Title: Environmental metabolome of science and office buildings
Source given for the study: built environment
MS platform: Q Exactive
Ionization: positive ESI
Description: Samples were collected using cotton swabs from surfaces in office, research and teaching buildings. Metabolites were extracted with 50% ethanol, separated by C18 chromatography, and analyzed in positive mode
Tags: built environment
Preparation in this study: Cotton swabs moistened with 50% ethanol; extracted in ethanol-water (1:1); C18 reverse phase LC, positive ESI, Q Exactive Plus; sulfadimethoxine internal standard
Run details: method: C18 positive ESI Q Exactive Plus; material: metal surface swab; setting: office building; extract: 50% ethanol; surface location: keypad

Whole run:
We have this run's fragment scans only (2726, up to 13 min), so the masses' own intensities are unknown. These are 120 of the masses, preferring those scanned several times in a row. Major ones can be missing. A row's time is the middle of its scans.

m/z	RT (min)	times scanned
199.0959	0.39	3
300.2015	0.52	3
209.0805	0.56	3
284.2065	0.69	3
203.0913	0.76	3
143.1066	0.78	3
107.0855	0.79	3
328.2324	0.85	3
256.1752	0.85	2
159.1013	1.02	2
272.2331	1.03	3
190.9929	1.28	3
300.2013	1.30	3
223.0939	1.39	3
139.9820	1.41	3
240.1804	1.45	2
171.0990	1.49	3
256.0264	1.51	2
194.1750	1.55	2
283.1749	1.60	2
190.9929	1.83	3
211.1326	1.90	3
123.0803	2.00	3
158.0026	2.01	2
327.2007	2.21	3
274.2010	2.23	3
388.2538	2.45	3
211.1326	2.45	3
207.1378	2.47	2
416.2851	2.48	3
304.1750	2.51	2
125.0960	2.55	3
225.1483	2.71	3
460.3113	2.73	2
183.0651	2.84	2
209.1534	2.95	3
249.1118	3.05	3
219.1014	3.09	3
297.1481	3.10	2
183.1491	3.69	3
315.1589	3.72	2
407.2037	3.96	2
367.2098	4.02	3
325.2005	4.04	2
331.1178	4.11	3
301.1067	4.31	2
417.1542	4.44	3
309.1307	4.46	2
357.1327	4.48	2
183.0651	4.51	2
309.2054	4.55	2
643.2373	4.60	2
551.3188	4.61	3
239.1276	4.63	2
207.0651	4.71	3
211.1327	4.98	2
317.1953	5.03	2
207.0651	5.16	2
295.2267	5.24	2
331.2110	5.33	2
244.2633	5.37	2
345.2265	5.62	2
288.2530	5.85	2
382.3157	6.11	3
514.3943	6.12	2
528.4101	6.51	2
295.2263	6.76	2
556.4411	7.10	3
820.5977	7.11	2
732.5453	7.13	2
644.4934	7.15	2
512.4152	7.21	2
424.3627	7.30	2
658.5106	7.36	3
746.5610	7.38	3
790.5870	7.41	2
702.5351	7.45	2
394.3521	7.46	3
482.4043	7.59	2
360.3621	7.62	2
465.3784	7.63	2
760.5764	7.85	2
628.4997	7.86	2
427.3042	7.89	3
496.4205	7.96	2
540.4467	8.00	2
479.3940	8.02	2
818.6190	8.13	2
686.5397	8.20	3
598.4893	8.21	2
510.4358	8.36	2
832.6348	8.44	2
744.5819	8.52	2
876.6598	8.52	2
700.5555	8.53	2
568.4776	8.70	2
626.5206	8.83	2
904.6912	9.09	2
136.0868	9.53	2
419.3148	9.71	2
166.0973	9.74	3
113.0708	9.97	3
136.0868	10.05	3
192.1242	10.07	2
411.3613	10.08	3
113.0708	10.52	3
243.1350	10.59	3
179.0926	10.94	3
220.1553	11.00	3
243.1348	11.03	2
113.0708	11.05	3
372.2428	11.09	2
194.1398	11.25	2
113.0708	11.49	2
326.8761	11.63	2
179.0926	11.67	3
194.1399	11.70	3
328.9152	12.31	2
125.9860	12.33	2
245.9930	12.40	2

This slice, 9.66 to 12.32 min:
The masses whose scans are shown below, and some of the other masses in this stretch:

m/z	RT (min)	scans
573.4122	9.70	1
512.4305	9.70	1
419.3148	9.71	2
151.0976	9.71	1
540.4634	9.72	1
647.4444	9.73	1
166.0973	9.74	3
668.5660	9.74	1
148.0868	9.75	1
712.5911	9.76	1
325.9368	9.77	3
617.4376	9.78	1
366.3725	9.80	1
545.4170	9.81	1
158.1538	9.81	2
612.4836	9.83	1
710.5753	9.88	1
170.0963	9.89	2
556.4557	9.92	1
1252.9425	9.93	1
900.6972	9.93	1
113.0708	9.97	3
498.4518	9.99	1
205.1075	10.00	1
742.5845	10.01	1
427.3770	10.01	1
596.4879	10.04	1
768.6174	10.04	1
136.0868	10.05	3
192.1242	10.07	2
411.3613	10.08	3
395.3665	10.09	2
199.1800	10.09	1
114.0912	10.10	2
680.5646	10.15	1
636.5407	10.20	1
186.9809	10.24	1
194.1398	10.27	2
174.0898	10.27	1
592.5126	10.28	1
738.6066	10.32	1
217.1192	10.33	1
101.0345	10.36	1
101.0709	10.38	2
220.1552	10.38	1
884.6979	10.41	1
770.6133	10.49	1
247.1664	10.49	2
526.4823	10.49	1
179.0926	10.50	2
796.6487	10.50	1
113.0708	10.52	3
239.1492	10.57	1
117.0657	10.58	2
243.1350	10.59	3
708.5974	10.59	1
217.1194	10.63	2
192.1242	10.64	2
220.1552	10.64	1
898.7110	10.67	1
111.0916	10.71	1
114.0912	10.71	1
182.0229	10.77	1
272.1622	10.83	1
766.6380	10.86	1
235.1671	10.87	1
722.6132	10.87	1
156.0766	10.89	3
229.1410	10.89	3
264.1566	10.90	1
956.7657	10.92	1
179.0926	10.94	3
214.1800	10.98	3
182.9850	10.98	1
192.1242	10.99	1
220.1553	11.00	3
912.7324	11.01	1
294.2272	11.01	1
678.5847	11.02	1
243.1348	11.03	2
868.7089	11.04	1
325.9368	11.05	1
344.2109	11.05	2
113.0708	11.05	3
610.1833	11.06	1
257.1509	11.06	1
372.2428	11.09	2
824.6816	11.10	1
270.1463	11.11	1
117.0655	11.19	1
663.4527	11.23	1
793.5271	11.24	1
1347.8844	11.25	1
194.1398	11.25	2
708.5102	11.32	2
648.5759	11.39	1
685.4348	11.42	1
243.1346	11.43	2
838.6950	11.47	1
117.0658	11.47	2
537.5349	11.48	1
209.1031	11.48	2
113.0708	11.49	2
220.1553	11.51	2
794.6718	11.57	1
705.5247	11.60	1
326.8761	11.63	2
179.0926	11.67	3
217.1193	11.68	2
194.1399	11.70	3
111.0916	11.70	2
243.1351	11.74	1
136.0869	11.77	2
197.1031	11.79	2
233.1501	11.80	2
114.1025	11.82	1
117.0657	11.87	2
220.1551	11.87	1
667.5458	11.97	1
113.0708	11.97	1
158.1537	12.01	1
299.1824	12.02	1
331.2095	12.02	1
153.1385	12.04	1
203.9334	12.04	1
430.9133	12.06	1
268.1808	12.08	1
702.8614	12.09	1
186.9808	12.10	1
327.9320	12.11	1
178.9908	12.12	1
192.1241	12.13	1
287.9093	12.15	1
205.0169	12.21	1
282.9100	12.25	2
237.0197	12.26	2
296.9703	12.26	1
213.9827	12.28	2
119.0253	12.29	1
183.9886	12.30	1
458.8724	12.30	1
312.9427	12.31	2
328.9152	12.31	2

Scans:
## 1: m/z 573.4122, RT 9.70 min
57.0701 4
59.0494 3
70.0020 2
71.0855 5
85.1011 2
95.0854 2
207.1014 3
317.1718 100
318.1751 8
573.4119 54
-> Likely formula C33H58O6 ([M+Na]+, ion C33H58NaO6+). Estimated probability 0.96.
Peak assignments:
- m/z 573.4119 C33H58NaO6+ precursor
- m/z 317.1718 C17H26NaO4+
- m/z 71.0855 C5H11+

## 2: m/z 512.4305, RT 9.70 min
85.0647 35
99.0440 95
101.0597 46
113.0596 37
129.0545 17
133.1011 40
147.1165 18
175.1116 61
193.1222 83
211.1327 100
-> Best ion formula, uncertain: C30H58NO5+. Estimated probability 0.78.
Peak assignments:
- m/z 211.1327 C12H19O3+
- m/z 193.1222 C12H17O2+
- m/z 175.1116 C12H15O+
- m/z 147.1165 C11H15+
- m/z 133.1011 C10H13+
- m/z 129.0545 C6H9O3+
- m/z 113.0596 C6H9O2+
- m/z 101.0597 C5H9O2+
- m/z 99.0440 C5H7O2+
- m/z 85.0647 C5H9O+

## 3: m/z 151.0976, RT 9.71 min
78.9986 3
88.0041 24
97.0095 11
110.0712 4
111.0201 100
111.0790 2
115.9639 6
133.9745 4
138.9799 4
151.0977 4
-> The ion is C7H11N4+. This scan alone may not settle the call. Some main peaks are unassigned, so the spectrum may be mixed.

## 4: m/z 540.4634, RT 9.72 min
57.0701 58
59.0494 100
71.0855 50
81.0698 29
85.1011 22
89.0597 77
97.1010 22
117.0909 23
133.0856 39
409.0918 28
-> Small ions: 133.0856 C6H13O3+, 117.0909 C6H13O2+, 97.1010 C7H13+, 89.0597 C4H9O2+, 85.1011 C6H13+, 81.0698 C6H9+, 71.0855 C5H11+, 59.0494 C3H7O+, 57.0701 C4H9+.

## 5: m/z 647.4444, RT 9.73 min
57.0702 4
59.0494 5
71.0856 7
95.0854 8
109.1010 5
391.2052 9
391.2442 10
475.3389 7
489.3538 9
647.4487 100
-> Small ions: 109.1010 C8H13+, 95.0854 C7H11+, 71.0856 C5H11+, 59.0494 C3H7O+, 57.0702 C4H9+.

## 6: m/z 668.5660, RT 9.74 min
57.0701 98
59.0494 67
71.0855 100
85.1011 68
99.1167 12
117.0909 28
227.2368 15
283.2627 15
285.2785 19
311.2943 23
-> Likely formula C36H74O9 ([M+NH4]+, ion C36H78NO9+). Estimated probability 0.95. Class: Organooxygen compounds.
Possible structures for C36H74O9 [M+NH4]+ (probability):
- CCCCCCCCCCCCOCC(C)OCC(C)OCC(C)OCC(C)OCC(C)OCC(C)OCC(C)OCC(C)O (in silico) 0.13
- CCCCCCCCCCCCOC(C)COC(C)COC(C)COC(C)COC(C)COC(C)COC(C)COC(C)CO 0.13
- CCCCCCCCCCCCCCOCC(C)OCC(C)OCC(C)OCC(C)OCC(C)OCC(C)OCCOCCO 0.04
- not listed 0.70
Peak assignments:
- m/z 311.2943 C20H39O2+
- m/z 285.2785 C18H37O2+
- m/z 283.2627 C18H35O2+
- m/z 227.2368 C15H31O+
- m/z 117.0909 C6H13O2+
- m/z 99.1167 C7H15+
- m/z 85.1011 C6H13+
- m/z 71.0855 C5H11+
- m/z 59.0494 C3H7O+
- m/z 57.0701 C4H9+

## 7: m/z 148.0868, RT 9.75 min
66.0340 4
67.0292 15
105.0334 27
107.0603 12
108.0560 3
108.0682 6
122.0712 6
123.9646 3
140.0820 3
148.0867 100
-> Best ion formula, uncertain: C8H10N3+. Estimated probability 0.71.
Peak assignments:
- m/z 148.0867 C8H10N3+ precursor
- m/z 122.0712 C6H8N3+
- m/z 108.0682 C6H8N2+•
- m/z 108.0560 C5H6N3+
- m/z 107.0603 C6H7N2+
- m/z 67.0292 C3H3N2+
- m/z 66.0340 C4H4N+

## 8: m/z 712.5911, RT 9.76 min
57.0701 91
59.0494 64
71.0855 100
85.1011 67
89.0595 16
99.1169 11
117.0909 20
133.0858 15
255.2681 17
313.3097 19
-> Likely formula C38H78O10 ([M+NH4]+, ion C38H82NO10+). Estimated probability 0.96. Class: Organooxygen compounds.
Possible structures for C38H78O10 [M+NH4]+ (probability):
- CCCCCCCCCCCCCCOCC(C)OCC(C)OCC(C)OCC(C)OCC(C)OCC(C)OCCOCCOCCO 0.15
- not listed 0.85
Peak assignments:
- m/z 313.3097 C20H41O2+
- m/z 255.2681 C17H35O+
- m/z 117.0909 C6H13O2+
- m/z 99.1169 C7H15+
- m/z 85.1011 C6H13+
- m/z 71.0855 C5H11+
- m/z 59.0494 C3H7O+
- m/z 57.0701 C4H9+

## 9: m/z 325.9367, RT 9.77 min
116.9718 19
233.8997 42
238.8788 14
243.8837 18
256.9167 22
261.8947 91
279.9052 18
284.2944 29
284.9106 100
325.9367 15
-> Reads as inorganic or metal-containing ion. Estimated probability 0.80.

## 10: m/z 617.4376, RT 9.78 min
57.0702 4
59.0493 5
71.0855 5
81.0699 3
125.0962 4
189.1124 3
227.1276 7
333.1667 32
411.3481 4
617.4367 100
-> Best ion formula, uncertain: C35H62NaO7+. This ion alone may not settle the call. Estimated probability 0.62.
Peak assignments:
- m/z 617.4367 C35H62NaO7+ precursor
- m/z 333.1667 C17H26NaO5+
- m/z 227.1276 C12H19O4+
- m/z 189.1124 C9H17O4+
- m/z 125.0962 C8H13O+
- m/z 81.0699 C6H9+
- m/z 71.0855 C5H11+
- m/z 59.0493 C3H7O+
- m/z 57.0702 C4H9+

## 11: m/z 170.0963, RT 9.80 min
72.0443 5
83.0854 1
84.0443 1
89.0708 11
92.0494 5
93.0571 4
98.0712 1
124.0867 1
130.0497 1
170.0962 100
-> The ion is C12H12N+. Possibly formed in the source.

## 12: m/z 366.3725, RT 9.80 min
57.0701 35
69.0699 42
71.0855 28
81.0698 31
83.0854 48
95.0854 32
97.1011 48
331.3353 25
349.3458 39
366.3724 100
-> Likely formula C24H47NO ([M+H]+, ion C24H48NO+). Estimated probability 0.95. Class: Fatty Acyls.
Peak assignments:
- m/z 366.3724 C24H48NO+ precursor
- m/z 349.3458 C24H45O+
- m/z 331.3353 C24H43+
- m/z 97.1011 C7H13+
- m/z 95.0854 C7H11+
- m/z 83.0854 C6H11+
- m/z 81.0698 C6H9+
- m/z 71.0855 C5H11+
- m/z 69.0699 C5H9+
- m/z 57.0701 C4H9+

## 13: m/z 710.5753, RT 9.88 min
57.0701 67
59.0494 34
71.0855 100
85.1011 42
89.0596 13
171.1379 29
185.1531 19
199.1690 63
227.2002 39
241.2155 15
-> Likely formula C38H76O10 ([M+NH4]+, ion C38H80NO10+). Estimated probability 0.93.
Peak assignments:
- m/z 241.2155 C15H29O2+
- m/z 227.2002 C14H27O2+
- m/z 199.1690 C12H23O2+
- m/z 185.1531 C11H21O2+
- m/z 171.1379 C10H19O2+
- m/z 85.1011 C6H13+
- m/z 71.0855 C5H11+
- m/z 59.0494 C3H7O+
- m/z 57.0701 C4H9+

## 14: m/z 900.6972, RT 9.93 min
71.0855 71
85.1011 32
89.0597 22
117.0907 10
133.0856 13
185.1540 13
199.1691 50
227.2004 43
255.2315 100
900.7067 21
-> Small ions: 133.0856 C6H13O3+, 117.0907 C6H13O2+, 89.0597 C4H9O2+, 85.1011 C6H13+, 71.0855 C5H11+.

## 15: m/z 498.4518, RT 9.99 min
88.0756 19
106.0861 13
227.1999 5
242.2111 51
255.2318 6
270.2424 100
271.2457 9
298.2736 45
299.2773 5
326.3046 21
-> The ion is C30H60NO4+. Estimated probability 1.00. Class: Fatty Acyls.
Peak assignments:
- m/z 326.3046 C20H40NO2+
- m/z 298.2736 C18H36NO2+
- m/z 270.2424 C16H32NO2+
- m/z 255.2318 C16H31O2+
- m/z 242.2111 C14H28NO2+
- m/z 227.1999 C14H27O2+
- m/z 106.0861 C4H12NO2+
- m/z 88.0756 C4H10NO+

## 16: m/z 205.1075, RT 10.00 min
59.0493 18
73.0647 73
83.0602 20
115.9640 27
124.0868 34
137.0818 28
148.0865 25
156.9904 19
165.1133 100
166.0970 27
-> Precursor loses C5H8O4 to 73.0647, C6H10O4 to 59.0493. Small ions: 166.0970 C8H12N3O+, 165.1133 C8H13N4+, 148.0865 C8H10N3+, 137.0818 C6H9N4+, 124.0868 C6H10N3+, 83.0602 C4H7N2+, 73.0647 C4H9O+, 59.0493 C3H7O+.

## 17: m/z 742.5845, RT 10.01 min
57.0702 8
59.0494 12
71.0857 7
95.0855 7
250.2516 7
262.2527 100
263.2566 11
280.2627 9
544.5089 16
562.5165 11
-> Lipid HexCer 36:2;O3 (C42H79NO9, [M+H]+); chains and positions are not fixed. Estimated probability 0.93.
Peak assignments:
- m/z 544.5089 C36H66NO2+
- m/z 280.2627 C18H34NO+
- m/z 262.2527 C18H32N+
- m/z 95.0855 C7H11+
- m/z 71.0857 C5H11+
- m/z 59.0494 C3H7O+
- m/z 57.0702 C4H9+

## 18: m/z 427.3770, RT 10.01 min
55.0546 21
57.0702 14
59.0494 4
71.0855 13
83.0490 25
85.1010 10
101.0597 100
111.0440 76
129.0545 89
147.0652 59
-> Likely formula C26H50O4 ([M+H]+, ion C26H51O4+). Estimated probability 0.97. Class: Fatty Acyls.
Possible structures for C26H50O4 [M+H]+ (probability):
- bis(8-methylnonyl) hexanedioate, CC(C)CCCCCCCOC(=O)CCCCC(=O)OCCCCCCCC(C)C 0.07
- didecyl hexanedioate, CCCCCCCCCCOC(=O)CCCCC(=O)OCCCCCCCCCC 0.03
- not listed 0.90
Peak assignments:
- m/z 147.0652 C6H11O4+
- m/z 129.0545 C6H9O3+
- m/z 111.0440 C6H7O2+
- m/z 101.0597 C5H9O2+
- m/z 85.1010 C6H13+
- m/z 83.0490 C5H7O+
- m/z 71.0855 C5H11+
- m/z 57.0702 C4H9+
- m/z 55.0546 C4H7+

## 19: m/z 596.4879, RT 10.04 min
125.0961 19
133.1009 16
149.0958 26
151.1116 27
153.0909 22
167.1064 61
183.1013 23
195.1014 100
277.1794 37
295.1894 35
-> Likely formula C35H62O6 ([M+NH4]+, ion C35H66NO6+). Estimated probability 0.94.
Peak assignments:
- m/z 295.1894 C17H27O4+
- m/z 277.1794 C17H25O3+
- m/z 195.1014 C11H15O3+
- m/z 183.1013 C10H15O3+
- m/z 167.1064 C10H15O2+
- m/z 153.0909 C9H13O2+
- m/z 151.1116 C10H15O+
- m/z 149.0958 C10H13O+
- m/z 133.1009 C10H13+
- m/z 125.0961 C8H13O+

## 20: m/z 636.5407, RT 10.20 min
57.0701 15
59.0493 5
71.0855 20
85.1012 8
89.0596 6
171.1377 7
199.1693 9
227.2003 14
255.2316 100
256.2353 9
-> Formula candidates: C35H74NO8+ 0.87. Under C35H74NO8+: assigned product ions: 255.2316 C16H31O2+, 227.2003 C14H27O2+, 199.1693 C12H23O2+, 171.1377 C10H19O2+, 85.1012 C6H13+, 71.0855 C5H11+, 59.0493 C3H7O+, 57.0701 C4H9+.

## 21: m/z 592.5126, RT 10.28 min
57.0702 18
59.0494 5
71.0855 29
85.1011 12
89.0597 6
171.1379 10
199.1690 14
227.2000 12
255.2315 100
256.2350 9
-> Small ions: 171.1379 C10H19O2+, 89.0597 C4H9O2+, 85.1011 C6H13+, 71.0855 C5H11+, 59.0494 C3H7O+, 57.0702 C4H9+. Formula candidates: C33H70NO7+ 0.24.

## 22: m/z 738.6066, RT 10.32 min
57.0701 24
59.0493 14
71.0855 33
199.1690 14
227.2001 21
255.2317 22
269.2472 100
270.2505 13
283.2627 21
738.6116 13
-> Small ions: 71.0855 C5H11+, 59.0493 C3H7O+, 57.0701 C4H9+.

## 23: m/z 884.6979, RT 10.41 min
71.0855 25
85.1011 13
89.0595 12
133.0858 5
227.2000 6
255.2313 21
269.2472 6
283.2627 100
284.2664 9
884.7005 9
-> Small ions: 89.0595 C4H9O2+, 85.1011 C6H13+, 71.0855 C5H11+.

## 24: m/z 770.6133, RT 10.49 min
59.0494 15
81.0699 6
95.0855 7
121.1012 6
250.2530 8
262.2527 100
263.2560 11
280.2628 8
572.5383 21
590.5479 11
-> Likely formula C44H83NO9 ([M+H]+, ion C44H84NO9+). Estimated probability 0.97. Class: Sphingolipids.
Peak assignments:
- m/z 572.5383 C38H70NO2+
- m/z 280.2628 C18H34NO+
- m/z 262.2527 C18H32N+
- m/z 250.2530 C17H32N+
- m/z 121.1012 C9H13+
- m/z 95.0855 C7H11+
- m/z 81.0699 C6H9+
- m/z 59.0494 C3H7O+

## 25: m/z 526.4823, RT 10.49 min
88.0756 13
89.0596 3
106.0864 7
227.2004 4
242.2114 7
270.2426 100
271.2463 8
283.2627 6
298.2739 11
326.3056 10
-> The ion is C32H64NO4+. Estimated probability 1.00. Class: Fatty Acyls.
Peak assignments:
- m/z 326.3056 C20H40NO2+
- m/z 298.2739 C18H36NO2+
- m/z 283.2627 C18H35O2+
- m/z 270.2426 C16H32NO2+
- m/z 242.2114 C14H28NO2+
- m/z 106.0864 C4H12NO2+
- m/z 88.0756 C4H10NO+

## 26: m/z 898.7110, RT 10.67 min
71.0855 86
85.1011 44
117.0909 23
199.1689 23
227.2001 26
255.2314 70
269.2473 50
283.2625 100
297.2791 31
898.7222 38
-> Small ions: 117.0909 C6H13O2+, 85.1011 C6H13+, 71.0855 C5H11+.

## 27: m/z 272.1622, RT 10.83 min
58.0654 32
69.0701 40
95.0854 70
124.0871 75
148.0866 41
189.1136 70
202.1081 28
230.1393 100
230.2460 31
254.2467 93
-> Small ions: 124.0871 C6H10N3+, 95.0854 C7H11+, 69.0701 C5H9+, 58.0654 C3H8N+.

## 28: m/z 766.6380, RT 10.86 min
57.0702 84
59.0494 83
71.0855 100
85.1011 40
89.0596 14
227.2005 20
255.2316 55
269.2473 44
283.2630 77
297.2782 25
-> Small ions: 89.0596 C4H9O2+, 85.1011 C6H13+, 71.0855 C5H11+, 59.0494 C3H7O+, 57.0702 C4H9+.

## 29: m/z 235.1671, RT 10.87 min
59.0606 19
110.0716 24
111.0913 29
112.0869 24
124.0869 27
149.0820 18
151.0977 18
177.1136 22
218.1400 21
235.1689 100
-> Precursor loses NH3 to 218.1400. Small ions: 151.0977 C7H11N4+, 149.0820 C7H9N4+, 124.0869 C6H10N3+, 112.0869 C5H10N3+, 110.0716 C5H8N3+, 59.0606 C2H7N2+.

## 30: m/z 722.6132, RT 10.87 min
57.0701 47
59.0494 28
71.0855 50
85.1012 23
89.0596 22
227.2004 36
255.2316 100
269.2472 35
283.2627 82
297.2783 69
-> Formula candidates: C40H84NO9+ 0.53. Under C40H84NO9+: assigned ions: 297.2783 C19H37O2+, 283.2627 C18H35O2+, 269.2472 C17H33O2+, 255.2316 C16H31O2+, 227.2004 C14H27O2+, 85.1012 C6H13+, 71.0855 C5H11+, 59.0494 C3H7O+, 57.0701 C4H9+.

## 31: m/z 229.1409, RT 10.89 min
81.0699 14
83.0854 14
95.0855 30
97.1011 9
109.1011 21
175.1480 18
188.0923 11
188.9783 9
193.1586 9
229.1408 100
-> No confident match or formula.

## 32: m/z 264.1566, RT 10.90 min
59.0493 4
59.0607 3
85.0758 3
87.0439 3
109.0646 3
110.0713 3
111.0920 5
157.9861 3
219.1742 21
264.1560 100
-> Small ions: 111.0920 C6H11N2+, 109.0646 C7H9O+, 87.0439 C4H7O2+, 85.0758 C4H9N2+, 59.0607 C2H7N2+, 59.0493 C3H7O+.

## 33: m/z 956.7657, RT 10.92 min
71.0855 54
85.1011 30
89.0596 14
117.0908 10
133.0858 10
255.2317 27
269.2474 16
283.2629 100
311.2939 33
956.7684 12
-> Small ions: 133.0858 C6H13O3+, 117.0908 C6H13O2+, 89.0596 C4H9O2+, 85.1011 C6H13+, 71.0855 C5H11+.

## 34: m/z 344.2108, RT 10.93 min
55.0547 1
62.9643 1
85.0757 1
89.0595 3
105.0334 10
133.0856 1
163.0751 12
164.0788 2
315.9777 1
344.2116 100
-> Small ions: 133.0856 C6H13O3+, 89.0595 C4H9O2+, 85.0757 C4H9N2+.

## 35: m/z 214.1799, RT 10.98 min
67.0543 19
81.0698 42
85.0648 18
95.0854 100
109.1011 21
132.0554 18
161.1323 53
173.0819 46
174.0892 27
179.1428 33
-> Likely formula C12H20O2 ([M+NH4]+, ion C12H24NO2+). Estimated probability 0.76.
Peak assignments:
- m/z 179.1428 C12H19O+
- m/z 161.1323 C12H17+
- m/z 109.1011 C8H13+
- m/z 95.0854 C7H11+
- m/z 85.0648 C5H9O+
- m/z 81.0698 C6H9+
- m/z 67.0543 C5H7+

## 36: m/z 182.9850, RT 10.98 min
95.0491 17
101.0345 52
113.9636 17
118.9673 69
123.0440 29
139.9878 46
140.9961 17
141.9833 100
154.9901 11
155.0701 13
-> Precursor loses CO to 154.9901.

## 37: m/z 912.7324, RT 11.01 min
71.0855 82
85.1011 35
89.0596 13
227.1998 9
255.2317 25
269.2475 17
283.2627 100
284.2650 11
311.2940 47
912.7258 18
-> Small ions: 89.0596 C4H9O2+, 85.1011 C6H13+, 71.0855 C5H11+.

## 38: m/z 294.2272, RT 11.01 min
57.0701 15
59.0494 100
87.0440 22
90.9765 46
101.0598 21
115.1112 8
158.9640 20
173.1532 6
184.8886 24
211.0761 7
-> Best ion formula, uncertain: C14H32NO5+. Estimated probability 0.82.
Peak assignments:
- m/z 173.1532 C10H21O2+
- m/z 115.1112 C7H15O+
- m/z 101.0598 C5H9O2+
- m/z 87.0440 C4H7O2+
- m/z 59.0494 C3H7O+
- m/z 57.0701 C4H9+

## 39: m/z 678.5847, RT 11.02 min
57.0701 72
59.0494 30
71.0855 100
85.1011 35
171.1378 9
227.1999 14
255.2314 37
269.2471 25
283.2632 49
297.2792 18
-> Small ions: 171.1378 C10H19O2+, 85.1011 C6H13+, 71.0855 C5H11+, 59.0494 C3H7O+, 57.0701 C4H9+. Formula candidates: C42H80NO3S+ 0.10.

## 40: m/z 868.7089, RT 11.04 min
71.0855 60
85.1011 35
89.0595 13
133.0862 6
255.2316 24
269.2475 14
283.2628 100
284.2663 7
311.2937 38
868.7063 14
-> Small ions: 133.0862 C6H13O3+, 89.0595 C4H9O2+, 85.1011 C6H13+, 71.0855 C5H11+.

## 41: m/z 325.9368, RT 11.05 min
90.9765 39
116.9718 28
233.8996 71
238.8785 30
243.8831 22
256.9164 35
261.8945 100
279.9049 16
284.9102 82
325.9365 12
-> Reads as inorganic or metal-containing ion. Estimated probability 0.80.

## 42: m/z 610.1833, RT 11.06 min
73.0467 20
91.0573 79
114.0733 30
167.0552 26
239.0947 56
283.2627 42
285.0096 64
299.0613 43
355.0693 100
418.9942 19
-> Reads as siloxane background ion. Estimated probability 0.95.

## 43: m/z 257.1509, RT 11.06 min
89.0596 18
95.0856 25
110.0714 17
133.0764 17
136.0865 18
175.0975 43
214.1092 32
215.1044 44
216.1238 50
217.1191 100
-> Best ion formula, uncertain: C13H17N6+. This ion alone may not settle the call. Estimated probability 0.87.
Peak assignments:
- m/z 217.1191 C10H13N6+
- m/z 216.1238 C11H14N5+
- m/z 215.1044 C10H11N6+
- m/z 214.1092 C11H12N5+
- m/z 175.0975 C9H11N4+
- m/z 136.0865 C7H10N3+
- m/z 133.0764 C8H9N2+
- m/z 110.0714 C5H8N3+
- m/z 95.0856 C7H11+

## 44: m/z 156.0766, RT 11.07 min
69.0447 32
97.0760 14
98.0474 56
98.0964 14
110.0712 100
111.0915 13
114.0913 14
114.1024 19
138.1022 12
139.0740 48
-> [M+H]+ of C6H9N3O2, probably histidine, NC(Cc1c[nH]cn1)C(=O)O. Estimated probability 0.76.
Possible structures for C6H9N3O2 [M+H]+ (probability):
- histidine, NC(Cc1c[nH]cn1)C(=O)O 0.76
- not listed 0.24
Peak assignments:
- m/z 139.0740 C6H9N3O+•
- m/z 110.0712 C5H8N3+ histidine immonium
- m/z 97.0760 C5H9N2+
- m/z 69.0447 C3H5N2+

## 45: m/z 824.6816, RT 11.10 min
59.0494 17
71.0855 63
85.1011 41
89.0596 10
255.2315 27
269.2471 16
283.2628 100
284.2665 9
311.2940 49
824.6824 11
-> Small ions: 89.0596 C4H9O2+, 85.1011 C6H13+, 71.0855 C5H11+, 59.0494 C3H7O+.

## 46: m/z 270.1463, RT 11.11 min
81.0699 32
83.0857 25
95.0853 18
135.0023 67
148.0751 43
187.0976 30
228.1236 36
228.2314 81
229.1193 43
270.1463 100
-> Small ions: 148.0751 C9H10NO+, 95.0853 C7H11+, 83.0857 C6H11+, 81.0699 C6H9+.

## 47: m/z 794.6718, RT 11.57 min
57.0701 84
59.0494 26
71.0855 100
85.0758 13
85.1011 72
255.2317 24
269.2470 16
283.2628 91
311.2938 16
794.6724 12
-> Likely formula C44H88O10 ([M+NH4]+, ion C44H92NO10+). Estimated probability 0.72. Class: Fatty Acyls. This scan alone may not settle the call.
Possible structures for C44H88O10 [M+NH4]+ (probability):
- CCCCCCCCCCCCCCCC(=O)OCCOCCOCCOCCOCCOCCOCCOCCOCCCCCCCCCCCC 0.35
- CCCCCCCCCCCCCCOCCOCCOCCOCCOCCOCCOCCOCCOC(=O)CCCCCCCCCCCCC (in silico) 0.03
- not listed 0.62
Peak assignments:
- m/z 794.6724 C44H92NO10+ precursor
- m/z 311.2938 C20H39O2+
- m/z 283.2628 C18H35O2+
- m/z 269.2470 C17H33O2+
- m/z 255.2317 C16H31O2+
- m/z 85.1011 C6H13+
- m/z 71.0855 C5H11+
- m/z 59.0494 C3H7O+
- m/z 57.0701 C4H9+

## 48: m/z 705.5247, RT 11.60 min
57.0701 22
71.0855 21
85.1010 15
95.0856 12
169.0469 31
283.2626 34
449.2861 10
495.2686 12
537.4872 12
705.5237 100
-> Small ions: 95.0856 C7H11+, 85.1010 C6H13+, 71.0855 C5H11+, 57.0701 C4H9+.

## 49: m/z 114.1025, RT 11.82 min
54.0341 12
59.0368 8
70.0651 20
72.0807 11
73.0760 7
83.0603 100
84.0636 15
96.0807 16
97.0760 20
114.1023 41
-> Likely formula C5H11N3 ([M+H]+, ion C5H12N3+). Estimated probability 0.94.
Peak assignments:
- m/z 114.1023 C5H12N3+ precursor
- m/z 97.0760 C5H9N2+
- m/z 83.0603 C4H7N2+
- m/z 73.0760 C3H9N2+
- m/z 72.0807 C4H10N+
- m/z 70.0651 C4H8N+
- m/z 54.0341 C3H4N+

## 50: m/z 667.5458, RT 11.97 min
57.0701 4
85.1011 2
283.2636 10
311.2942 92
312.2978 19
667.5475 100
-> Formula candidates: C47H71O2+ 0.22.

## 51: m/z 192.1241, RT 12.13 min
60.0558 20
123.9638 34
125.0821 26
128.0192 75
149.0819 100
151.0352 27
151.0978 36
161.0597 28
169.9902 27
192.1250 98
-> The ion is C9H14N5+. This scan alone may not settle the call.

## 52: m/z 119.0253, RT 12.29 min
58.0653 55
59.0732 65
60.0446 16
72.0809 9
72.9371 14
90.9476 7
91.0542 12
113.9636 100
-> Unknown.

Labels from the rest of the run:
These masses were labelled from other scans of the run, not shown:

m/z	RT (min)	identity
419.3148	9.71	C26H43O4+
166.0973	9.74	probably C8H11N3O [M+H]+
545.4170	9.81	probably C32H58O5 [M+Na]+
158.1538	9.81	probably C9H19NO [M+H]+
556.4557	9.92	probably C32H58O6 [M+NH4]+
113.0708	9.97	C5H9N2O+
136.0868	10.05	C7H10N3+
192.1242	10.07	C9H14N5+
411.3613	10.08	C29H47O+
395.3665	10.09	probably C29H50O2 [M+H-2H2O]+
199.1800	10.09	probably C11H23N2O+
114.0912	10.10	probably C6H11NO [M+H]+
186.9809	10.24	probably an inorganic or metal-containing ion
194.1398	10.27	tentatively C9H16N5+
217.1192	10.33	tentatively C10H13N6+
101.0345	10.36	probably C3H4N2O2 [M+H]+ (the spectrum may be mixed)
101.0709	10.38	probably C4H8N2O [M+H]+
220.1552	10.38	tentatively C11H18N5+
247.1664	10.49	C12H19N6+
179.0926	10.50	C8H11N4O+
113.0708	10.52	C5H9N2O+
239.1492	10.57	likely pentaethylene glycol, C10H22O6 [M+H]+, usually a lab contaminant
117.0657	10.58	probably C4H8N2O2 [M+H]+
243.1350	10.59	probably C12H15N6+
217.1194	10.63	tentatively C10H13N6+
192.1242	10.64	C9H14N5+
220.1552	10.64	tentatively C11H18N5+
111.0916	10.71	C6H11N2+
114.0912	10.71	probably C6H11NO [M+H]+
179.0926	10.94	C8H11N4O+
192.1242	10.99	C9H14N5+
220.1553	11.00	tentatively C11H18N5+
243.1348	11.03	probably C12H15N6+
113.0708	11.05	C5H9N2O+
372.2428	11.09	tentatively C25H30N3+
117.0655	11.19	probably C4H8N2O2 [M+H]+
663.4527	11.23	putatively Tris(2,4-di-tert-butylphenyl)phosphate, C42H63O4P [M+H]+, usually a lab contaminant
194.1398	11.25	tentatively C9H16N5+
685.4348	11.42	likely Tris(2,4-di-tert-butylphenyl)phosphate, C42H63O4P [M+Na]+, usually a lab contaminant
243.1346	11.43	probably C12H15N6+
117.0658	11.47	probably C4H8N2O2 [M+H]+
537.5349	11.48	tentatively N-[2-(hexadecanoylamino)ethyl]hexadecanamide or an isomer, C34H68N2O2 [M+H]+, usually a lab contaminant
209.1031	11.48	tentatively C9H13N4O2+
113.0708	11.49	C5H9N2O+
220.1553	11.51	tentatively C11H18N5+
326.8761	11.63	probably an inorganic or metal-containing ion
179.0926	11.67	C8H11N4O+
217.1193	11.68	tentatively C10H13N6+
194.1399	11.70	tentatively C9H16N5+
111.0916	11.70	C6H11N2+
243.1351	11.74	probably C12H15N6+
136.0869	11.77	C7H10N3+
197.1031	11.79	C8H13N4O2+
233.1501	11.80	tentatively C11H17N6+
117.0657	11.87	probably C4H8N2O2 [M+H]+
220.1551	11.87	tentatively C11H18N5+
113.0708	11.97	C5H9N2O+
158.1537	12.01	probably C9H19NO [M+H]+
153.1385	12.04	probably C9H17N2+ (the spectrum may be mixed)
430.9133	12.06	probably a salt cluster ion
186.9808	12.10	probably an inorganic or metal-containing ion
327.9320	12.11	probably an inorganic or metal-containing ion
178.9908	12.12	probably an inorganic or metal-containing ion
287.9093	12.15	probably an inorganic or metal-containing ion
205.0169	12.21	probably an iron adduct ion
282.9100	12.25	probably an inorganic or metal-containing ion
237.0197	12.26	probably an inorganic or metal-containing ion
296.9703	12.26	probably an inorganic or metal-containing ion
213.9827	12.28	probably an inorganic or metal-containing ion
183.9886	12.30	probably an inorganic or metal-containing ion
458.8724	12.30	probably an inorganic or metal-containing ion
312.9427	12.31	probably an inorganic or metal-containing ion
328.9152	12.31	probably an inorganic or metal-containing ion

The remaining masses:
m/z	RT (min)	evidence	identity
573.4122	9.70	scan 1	probably C33H58O6 [M+Na]+
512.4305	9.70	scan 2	tentatively C30H58NO5+
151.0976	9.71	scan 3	probably C7H11N4+ (the spectrum may be mixed)
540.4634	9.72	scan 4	not assigned
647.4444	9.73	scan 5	not assigned
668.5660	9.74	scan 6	probably C36H74O9 [M+NH4]+
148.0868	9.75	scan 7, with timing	probably [M+H-H2O]+ of the molecule that gives 166.0973 (C8H11N3O)
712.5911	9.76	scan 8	probably C38H78O10 [M+NH4]+
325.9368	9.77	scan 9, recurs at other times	probably an inorganic or metal-containing ion (perhaps background, or a peak's tail)
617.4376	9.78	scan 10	tentatively C35H62NaO7+
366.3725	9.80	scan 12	probably C24H47NO [M+H]+
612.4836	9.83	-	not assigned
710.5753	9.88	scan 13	probably C38H76O10 [M+NH4]+
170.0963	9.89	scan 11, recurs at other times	probably C12H12N+ (perhaps background, or a peak's tail)
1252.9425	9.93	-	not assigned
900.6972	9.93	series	probably an ethoxylated polymer, one of a series 44.026 Da apart in neutral mass
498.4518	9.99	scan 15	C30H60NO4+
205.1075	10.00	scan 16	not assigned
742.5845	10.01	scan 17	HexCer 36:2;O3, C42H79NO9 [M+H]+
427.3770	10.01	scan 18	probably C26H50O4 [M+H]+
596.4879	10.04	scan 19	probably C35H62O6 [M+NH4]+
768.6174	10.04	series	probably an ethoxylated polymer, one of a series 44.026 Da apart in neutral mass
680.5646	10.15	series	probably an ethoxylated polymer, one of a series 44.026 Da apart in neutral mass
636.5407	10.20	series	probably an ethoxylated polymer, one of a series 44.026 Da apart in neutral mass
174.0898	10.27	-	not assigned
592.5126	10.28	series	probably an ethoxylated polymer, one of a series 44.026 Da apart in neutral mass
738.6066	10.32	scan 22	not assigned
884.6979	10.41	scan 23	not assigned
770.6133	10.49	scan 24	probably C44H83NO9 [M+H]+
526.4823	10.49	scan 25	C32H64NO4+
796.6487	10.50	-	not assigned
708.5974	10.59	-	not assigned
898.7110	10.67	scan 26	not assigned
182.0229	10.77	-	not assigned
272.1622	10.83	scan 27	not assigned
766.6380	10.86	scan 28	not assigned
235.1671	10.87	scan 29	not assigned
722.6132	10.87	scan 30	not assigned
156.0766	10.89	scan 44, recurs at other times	likely histidine, C6H9N3O2 [M+H]+ (perhaps background, or a peak's tail)
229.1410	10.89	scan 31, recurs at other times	not assigned (perhaps background, or a peak's tail)
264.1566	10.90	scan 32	not assigned
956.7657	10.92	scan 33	not assigned
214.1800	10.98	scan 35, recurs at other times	probably C12H20O2 [M+NH4]+ (perhaps background, or a peak's tail)
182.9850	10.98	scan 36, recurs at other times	not assigned (perhaps background, or a peak's tail)
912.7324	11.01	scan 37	not assigned
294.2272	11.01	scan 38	tentatively C14H32NO5+
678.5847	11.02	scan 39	not assigned
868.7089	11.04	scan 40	not assigned
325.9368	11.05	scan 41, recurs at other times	probably an inorganic or metal-containing ion (perhaps background, or a peak's tail)
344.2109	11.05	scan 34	not assigned
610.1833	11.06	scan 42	probably a siloxane background ion
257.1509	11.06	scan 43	tentatively C13H17N6+
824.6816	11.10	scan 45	not assigned
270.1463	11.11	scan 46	not assigned
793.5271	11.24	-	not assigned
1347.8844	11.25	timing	probably [2M+Na]+ of the molecule that gives 663.4527 (putatively Tris(2,4-di-tert-butylphenyl)phosphate), usually a lab contaminant
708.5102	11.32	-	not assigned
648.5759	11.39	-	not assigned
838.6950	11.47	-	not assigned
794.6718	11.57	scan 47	probably C44H88O10 [M+NH4]+
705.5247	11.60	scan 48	not assigned
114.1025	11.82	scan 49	probably C5H11N3 [M+H]+
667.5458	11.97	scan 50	not assigned
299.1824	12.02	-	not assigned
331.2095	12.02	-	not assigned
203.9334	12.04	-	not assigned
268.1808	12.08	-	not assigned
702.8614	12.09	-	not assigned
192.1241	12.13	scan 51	probably C9H14N5+
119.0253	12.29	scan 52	not assigned

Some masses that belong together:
- At 9.74 min, 2 masses probably come from one molecule, C8H11N3O: 166.0973 [M+H]+ and 148.0868 [M+H-H2O]+.
- At 11.23 min, 2 masses probably come from one molecule, putatively Tris(2,4-di-tert-butylphenyl)phosphate (C42H63O4P), usually a lab contaminant: 663.4527 [M+H]+ and 1347.8844 [2M+Na]+.